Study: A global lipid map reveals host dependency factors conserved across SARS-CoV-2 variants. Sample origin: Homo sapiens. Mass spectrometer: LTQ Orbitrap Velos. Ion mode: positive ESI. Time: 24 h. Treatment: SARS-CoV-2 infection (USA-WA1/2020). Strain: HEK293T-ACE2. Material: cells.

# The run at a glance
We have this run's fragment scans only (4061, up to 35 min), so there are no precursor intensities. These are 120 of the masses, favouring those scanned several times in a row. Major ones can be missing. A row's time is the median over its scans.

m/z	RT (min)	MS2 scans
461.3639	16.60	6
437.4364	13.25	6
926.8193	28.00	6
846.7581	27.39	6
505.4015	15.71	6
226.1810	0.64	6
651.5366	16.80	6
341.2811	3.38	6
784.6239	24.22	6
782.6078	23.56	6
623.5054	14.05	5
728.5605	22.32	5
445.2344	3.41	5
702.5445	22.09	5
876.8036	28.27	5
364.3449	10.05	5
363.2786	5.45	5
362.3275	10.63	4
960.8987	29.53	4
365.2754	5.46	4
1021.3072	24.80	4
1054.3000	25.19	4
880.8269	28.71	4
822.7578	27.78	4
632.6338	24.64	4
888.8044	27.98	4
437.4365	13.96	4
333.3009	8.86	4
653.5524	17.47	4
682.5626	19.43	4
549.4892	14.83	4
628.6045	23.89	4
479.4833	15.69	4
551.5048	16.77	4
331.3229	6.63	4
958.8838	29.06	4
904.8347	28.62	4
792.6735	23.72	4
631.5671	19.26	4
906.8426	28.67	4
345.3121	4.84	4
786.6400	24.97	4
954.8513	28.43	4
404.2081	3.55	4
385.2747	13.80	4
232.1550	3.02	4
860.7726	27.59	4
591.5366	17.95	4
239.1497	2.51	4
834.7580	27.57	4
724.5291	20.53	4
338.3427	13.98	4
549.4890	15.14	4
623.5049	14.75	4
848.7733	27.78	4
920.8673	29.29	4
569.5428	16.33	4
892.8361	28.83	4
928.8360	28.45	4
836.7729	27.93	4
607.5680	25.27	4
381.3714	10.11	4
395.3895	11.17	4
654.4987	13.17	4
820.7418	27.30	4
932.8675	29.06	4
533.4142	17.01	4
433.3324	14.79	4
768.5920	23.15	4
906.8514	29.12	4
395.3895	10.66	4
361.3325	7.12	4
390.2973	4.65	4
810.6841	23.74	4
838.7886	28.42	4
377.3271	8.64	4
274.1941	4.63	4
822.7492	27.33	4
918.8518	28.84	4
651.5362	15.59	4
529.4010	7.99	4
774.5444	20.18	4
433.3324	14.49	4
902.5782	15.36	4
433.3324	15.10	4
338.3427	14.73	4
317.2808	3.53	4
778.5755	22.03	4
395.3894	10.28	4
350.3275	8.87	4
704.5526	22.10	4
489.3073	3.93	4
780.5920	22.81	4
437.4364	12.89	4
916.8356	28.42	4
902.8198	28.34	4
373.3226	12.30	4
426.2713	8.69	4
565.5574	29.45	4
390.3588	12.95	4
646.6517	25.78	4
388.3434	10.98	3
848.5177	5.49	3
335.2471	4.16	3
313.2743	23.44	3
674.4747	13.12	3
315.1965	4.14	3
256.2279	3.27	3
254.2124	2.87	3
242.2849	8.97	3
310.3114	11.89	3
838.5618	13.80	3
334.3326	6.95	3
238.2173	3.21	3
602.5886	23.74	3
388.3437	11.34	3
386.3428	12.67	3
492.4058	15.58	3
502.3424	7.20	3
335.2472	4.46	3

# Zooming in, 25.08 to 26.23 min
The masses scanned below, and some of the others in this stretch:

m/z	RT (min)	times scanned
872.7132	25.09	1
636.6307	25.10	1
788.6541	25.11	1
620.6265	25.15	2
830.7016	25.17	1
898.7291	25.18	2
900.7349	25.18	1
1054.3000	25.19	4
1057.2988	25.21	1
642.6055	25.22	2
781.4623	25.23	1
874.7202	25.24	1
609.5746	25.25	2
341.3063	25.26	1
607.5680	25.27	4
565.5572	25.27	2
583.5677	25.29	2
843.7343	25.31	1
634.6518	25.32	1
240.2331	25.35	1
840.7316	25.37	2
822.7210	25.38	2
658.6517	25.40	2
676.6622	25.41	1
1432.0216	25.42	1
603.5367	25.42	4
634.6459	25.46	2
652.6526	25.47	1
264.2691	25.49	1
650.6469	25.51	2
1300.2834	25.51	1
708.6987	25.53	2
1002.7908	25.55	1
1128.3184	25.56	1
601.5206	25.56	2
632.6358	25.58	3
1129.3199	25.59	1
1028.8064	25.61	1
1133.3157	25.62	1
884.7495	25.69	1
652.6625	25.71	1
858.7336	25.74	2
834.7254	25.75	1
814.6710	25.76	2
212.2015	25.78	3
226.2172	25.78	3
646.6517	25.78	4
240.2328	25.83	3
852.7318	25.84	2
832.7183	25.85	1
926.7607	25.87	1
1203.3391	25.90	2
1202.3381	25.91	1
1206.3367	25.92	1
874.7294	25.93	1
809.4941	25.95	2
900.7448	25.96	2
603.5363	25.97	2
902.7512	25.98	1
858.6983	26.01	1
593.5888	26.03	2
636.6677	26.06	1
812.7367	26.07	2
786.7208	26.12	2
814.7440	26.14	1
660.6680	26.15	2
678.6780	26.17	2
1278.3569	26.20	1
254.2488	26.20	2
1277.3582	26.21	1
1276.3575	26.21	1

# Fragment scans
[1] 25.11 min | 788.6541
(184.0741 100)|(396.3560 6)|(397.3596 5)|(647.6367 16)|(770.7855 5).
Formula only (level 4): ion C45H91NO7P+; adduct uncertain.
Assigned peaks: m/z 184.0741 C5H15NO4P+; m/z 647.6367 C43H83O3+

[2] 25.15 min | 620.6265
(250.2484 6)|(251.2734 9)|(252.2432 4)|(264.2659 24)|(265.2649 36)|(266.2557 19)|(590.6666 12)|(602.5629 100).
Ion formula probably C41H80NO2+. What was isolated is the M+2 isotope of that ion.

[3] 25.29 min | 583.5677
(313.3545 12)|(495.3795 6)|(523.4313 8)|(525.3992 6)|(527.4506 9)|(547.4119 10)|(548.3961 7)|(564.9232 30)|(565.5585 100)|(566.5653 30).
Composition C37H75O4+; not identified further.
Assigned peaks: m/z 565.5585 C37H73O3+ (H2O lost)

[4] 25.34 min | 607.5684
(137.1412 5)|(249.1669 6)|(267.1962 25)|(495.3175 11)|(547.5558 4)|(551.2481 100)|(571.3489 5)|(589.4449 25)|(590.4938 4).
Composition C39H75O4+; not identified further. A better scan would help confirm this. Much of the strong signal is not assigned to this ion.

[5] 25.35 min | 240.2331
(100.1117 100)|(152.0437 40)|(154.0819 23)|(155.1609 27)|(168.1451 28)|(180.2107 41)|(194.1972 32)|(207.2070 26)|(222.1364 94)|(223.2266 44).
Ion formula probably C15H30NO+. Much of the strong signal is not assigned to this ion.

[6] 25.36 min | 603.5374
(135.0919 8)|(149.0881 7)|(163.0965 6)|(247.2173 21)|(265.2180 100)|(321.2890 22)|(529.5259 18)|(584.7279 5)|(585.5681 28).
Ion formula probably C39H71O4+.
Assigned peaks: m/z 163.0965 C7H15O4+; m/z 265.2180 C17H29O2+

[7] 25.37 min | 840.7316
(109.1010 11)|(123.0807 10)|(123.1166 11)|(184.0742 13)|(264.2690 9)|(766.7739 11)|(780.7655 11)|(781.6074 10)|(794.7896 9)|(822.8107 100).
Ion C50H98NO8+, likely [M+NH4]+ of C50H94O8; structure open.

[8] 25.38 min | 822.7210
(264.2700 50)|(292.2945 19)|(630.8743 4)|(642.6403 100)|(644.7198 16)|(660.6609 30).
Likely the lipid HexCer 44:1;O2 (C50H97NO8, [M+H-H2O]+).
Assigned peaks: m/z 264.2700 C18H34N+; m/z 642.6403 C40H84NO4+; m/z 660.6609 C48H84+•

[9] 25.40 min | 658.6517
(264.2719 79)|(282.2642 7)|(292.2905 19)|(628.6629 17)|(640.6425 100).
Composition C44H84NO2+; not identified further. A better scan would help confirm this. Much of the strong signal is not assigned to this ion.

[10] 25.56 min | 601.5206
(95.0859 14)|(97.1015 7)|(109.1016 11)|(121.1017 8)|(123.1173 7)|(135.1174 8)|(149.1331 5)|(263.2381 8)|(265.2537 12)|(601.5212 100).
Ion C39H69O4+, likely [M+H-H2O]+ of C39H70O5; structure open.
Assigned peaks: m/z 95.0859 C7H11+; m/z 97.1015 C7H13+; m/z 109.1016 C8H13+; m/z 121.1017 C9H13+; m/z 123.1173 C9H15+; m/z 135.1174 C10H15+; m/z 149.1331 C11H17+; m/z 263.2381 C18H31O+; m/z 265.2537 C18H33O+; m/z 601.5212 C39H69O4+ (precursor)

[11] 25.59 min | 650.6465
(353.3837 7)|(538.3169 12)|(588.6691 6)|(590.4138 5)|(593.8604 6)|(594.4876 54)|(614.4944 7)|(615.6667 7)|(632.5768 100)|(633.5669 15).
Ion formula probably C42H84NO3+. A better scan would help confirm this. Much of the strong signal is not assigned to this ion.

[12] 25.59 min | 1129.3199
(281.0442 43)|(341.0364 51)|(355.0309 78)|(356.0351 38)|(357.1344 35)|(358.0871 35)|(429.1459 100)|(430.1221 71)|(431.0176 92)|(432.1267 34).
Likely siloxane background ion. A better scan would help confirm this.

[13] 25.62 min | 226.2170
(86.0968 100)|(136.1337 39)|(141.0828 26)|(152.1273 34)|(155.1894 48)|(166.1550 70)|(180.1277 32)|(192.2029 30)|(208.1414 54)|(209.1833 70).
Ion formula probably C14H28NO+. Much of the strong signal is not assigned to this ion.

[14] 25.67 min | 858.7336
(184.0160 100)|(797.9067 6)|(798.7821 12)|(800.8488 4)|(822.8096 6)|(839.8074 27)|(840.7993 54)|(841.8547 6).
Likely the lipid PC O-42:1 (C50H100NO7P, [M+H]+). A better scan would help confirm this.
Assigned peaks: m/z 184.0160 C7H7NO3P+

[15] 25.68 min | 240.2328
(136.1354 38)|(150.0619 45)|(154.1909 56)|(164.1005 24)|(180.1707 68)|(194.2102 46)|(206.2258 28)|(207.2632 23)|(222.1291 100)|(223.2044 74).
Ion formula probably C15H30NO+. Much of the strong signal is not assigned to this ion.

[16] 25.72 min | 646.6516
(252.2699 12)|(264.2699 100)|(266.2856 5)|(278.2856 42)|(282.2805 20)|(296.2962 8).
Cer 43:1;O2, C43H85NO3, [M+H-H2O]+; ceramide by its class-specific fragments.
Assigned peaks: m/z 252.2699 C17H34N+; m/z 264.2699 C18H34N+; m/z 266.2856 C18H36N+; m/z 278.2856 C19H36N+; m/z 282.2805 C18H36NO+; m/z 296.2962 C19H38NO+

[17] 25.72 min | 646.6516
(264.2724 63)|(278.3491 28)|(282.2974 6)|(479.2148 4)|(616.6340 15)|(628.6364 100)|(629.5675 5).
Ion formula probably C43H84NO2+.

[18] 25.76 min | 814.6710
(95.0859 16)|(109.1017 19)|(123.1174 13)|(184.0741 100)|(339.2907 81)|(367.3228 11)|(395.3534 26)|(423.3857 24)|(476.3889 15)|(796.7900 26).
Composition C47H93NO7P+; not identified further. Class: Glycerophospholipids.
Assigned peaks: m/z 95.0859 C7H11+; m/z 109.1017 C8H13+; m/z 123.1174 C9H15+; m/z 184.0741 C5H15NO4P+; m/z 339.2907 C21H39O3+; m/z 367.3228 C23H43O3+; m/z 395.3534 C25H47O3+; m/z 423.3857 C27H51O3+; m/z 476.3889 C26H55NO4P+

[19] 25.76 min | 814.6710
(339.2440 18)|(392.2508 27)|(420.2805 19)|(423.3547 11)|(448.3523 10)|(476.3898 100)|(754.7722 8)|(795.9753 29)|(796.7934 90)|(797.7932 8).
Composition C47H93NO7P+; not identified further. A better scan would help confirm this.

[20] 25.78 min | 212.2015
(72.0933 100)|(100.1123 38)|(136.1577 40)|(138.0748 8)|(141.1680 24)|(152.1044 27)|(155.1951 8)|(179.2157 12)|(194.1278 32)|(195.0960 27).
Ion C13H26NO+, likely [M+H]+ of C13H25NO; structure open. Much of the strong signal is not assigned to this ion.

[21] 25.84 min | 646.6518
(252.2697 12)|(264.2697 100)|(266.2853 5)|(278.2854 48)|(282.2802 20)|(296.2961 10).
Cer 43:1;O2, C43H85NO3, [M+H-H2O]+; ceramide by its class-specific fragments.
Assigned peaks: m/z 252.2697 C17H34N+; m/z 264.2697 C18H34N+; m/z 266.2853 C18H36N+; m/z 278.2854 C19H36N+; m/z 282.2802 C18H36NO+; m/z 296.2961 C19H38NO+

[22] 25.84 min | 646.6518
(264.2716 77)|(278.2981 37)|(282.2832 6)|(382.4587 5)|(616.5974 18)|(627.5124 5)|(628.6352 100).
Lipid: Cer 18:1;O2/25:0 (C43H85NO3, [M+H-H2O]+).

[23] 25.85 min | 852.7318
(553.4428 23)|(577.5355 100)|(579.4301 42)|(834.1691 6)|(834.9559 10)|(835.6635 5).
Composition C51H98NO8+; not identified further. A better scan would help confirm this.

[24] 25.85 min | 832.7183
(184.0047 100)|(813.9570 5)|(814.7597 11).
Ion formula probably C48H99NO7P+. A better scan would help confirm this.

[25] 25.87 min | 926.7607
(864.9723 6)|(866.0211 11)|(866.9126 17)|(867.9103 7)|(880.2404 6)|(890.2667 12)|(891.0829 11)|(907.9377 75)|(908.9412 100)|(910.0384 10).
Ion formula probably C54H105NO8P+. Another ion of the same compound would help confirm this. Much of the strong signal is not assigned to this ion.

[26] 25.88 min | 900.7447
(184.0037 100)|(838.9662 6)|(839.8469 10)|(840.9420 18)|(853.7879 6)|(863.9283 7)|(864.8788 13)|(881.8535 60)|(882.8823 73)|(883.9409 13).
Ion formula probably C52H103NO8P+. A better scan would help confirm this. Much of the strong signal is not assigned to this ion.

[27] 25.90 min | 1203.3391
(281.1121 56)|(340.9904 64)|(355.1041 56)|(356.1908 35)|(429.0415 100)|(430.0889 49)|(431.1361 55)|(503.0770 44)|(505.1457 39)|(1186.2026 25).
Likely siloxane background ion. A better scan would help confirm this.

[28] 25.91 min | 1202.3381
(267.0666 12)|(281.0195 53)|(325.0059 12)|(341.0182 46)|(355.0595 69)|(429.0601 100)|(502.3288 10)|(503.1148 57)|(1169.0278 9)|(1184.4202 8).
Likely siloxane background ion. A better scan would help confirm this.

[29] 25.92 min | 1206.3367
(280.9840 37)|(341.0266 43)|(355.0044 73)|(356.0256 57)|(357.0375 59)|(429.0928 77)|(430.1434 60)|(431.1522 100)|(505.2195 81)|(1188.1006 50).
Likely siloxane background ion. A better scan would help confirm this.

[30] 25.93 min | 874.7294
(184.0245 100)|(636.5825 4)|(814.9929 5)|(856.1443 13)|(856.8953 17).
Ion C50H101NO8P+, likely [M+H]+ of C50H100NO8P; structure open. Class: Glycerophospholipids. A better scan would help confirm this.
Assigned peaks: m/z 184.0245 C7H6NO5+

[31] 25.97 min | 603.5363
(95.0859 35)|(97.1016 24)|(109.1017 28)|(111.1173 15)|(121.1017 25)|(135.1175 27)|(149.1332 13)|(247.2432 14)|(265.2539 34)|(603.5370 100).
Ion C39H71O4+, likely [M+H-H2O]+ of C39H72O5; structure open. Class: Glycerolipids.
Assigned peaks: m/z 95.0859 C7H11+; m/z 97.1016 C7H13+; m/z 109.1017 C8H13+; m/z 111.1173 C8H15+; m/z 121.1017 C9H13+; m/z 135.1175 C10H15+; m/z 149.1332 C11H17+; m/z 247.2432 C18H31+; m/z 265.2539 C18H33O+; m/z 603.5370 C39H71O4+ (precursor)

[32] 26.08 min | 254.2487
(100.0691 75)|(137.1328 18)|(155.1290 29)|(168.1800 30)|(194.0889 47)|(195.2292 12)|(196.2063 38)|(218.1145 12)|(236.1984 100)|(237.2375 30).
Ion formula probably C16H32NO+. Much of the strong signal is not assigned to this ion.

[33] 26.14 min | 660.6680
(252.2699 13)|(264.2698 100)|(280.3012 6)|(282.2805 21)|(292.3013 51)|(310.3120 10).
Cer 44:1;O2, C44H87NO3, [M+H-H2O]+; ceramide by its class-specific fragments.
Assigned peaks: m/z 252.2699 C17H34N+; m/z 264.2698 C18H34N+; m/z 280.3012 C19H38N+; m/z 282.2805 C18H36NO+; m/z 292.3013 C20H38N+; m/z 310.3120 C20H40NO+

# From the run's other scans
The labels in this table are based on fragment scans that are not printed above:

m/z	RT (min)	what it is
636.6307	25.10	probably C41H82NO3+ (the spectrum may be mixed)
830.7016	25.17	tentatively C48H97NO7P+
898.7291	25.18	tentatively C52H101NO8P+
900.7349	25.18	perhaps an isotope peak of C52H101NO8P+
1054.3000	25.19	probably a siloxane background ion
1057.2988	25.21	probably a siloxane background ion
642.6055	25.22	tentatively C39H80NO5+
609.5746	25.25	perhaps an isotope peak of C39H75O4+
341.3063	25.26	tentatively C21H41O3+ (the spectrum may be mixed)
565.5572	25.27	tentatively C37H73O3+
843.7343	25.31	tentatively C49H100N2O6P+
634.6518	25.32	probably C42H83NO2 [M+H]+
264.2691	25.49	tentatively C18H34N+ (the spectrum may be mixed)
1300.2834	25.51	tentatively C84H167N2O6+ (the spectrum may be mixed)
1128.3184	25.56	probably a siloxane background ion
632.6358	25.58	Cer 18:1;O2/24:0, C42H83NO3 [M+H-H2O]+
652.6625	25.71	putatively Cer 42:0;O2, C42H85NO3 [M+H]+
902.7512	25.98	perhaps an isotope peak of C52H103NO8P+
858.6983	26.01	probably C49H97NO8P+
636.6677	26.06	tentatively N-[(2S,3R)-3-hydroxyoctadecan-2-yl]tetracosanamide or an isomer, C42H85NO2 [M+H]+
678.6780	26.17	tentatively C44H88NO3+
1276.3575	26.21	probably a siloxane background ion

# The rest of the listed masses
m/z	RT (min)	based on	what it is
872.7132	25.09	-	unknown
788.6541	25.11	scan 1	C45H91NO7P+
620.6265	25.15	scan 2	perhaps an isotope peak of C41H80NO2+
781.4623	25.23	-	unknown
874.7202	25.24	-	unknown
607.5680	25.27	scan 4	probably C39H75O4+ (the spectrum may be mixed)
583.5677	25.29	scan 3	C37H75O4+
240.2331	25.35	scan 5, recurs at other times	tentatively C15H30NO+ (the spectrum may be mixed) (perhaps background, or a peak's tail)
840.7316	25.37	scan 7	probably C50H94O8 [M+NH4]+
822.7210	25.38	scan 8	likely HexCer 44:1;O2, C50H97NO8 [M+H-H2O]+
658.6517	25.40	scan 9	probably C44H84NO2+ (the spectrum may be mixed)
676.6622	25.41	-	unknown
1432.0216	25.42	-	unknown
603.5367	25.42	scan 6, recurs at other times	tentatively C39H71O4+ (perhaps background, or a peak's tail)
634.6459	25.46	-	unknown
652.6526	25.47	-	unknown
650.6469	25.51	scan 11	tentatively C42H84NO3+ (the spectrum may be mixed)
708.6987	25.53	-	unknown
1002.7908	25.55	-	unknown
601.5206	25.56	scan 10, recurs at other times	probably C39H70O5 [M+H-H2O]+ (perhaps background, or a peak's tail)
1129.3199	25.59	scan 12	probably a siloxane background ion
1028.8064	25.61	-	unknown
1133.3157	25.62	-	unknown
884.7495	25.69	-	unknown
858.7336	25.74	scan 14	likely PC O-42:1, C50H100NO7P [M+H]+
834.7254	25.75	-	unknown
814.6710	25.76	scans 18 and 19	C47H93NO7P+
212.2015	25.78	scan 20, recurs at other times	probably C13H25NO [M+H]+ (the spectrum may be mixed) (perhaps background, or a peak's tail)
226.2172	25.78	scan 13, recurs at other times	tentatively C14H28NO+ (the spectrum may be mixed) (perhaps background, or a peak's tail)
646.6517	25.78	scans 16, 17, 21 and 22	Cer 43:1;O2, C43H85NO3 [M+H-H2O]+
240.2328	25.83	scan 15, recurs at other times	tentatively C15H30NO+ (the spectrum may be mixed) (perhaps background, or a peak's tail)
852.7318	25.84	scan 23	probably C51H98NO8+
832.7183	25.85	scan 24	tentatively C48H99NO7P+
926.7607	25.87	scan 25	tentatively C54H105NO8P+ (the spectrum may be mixed)
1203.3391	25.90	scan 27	probably a siloxane background ion
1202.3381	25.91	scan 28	probably a siloxane background ion
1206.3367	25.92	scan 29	probably a siloxane background ion
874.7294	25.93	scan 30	probably C50H100NO8P [M+H]+
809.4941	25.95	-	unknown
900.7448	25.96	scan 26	tentatively C52H103NO8P+ (the spectrum may be mixed)
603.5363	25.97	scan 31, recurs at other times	probably C39H72O5 [M+H-H2O]+ (perhaps background, or a peak's tail)
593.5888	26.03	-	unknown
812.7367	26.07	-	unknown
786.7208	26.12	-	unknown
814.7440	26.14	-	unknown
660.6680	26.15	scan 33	Cer 44:1;O2, C44H87NO3 [M+H-H2O]+
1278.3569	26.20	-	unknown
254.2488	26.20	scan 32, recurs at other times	tentatively C16H32NO+ (the spectrum may be mixed) (perhaps background, or a peak's tail)
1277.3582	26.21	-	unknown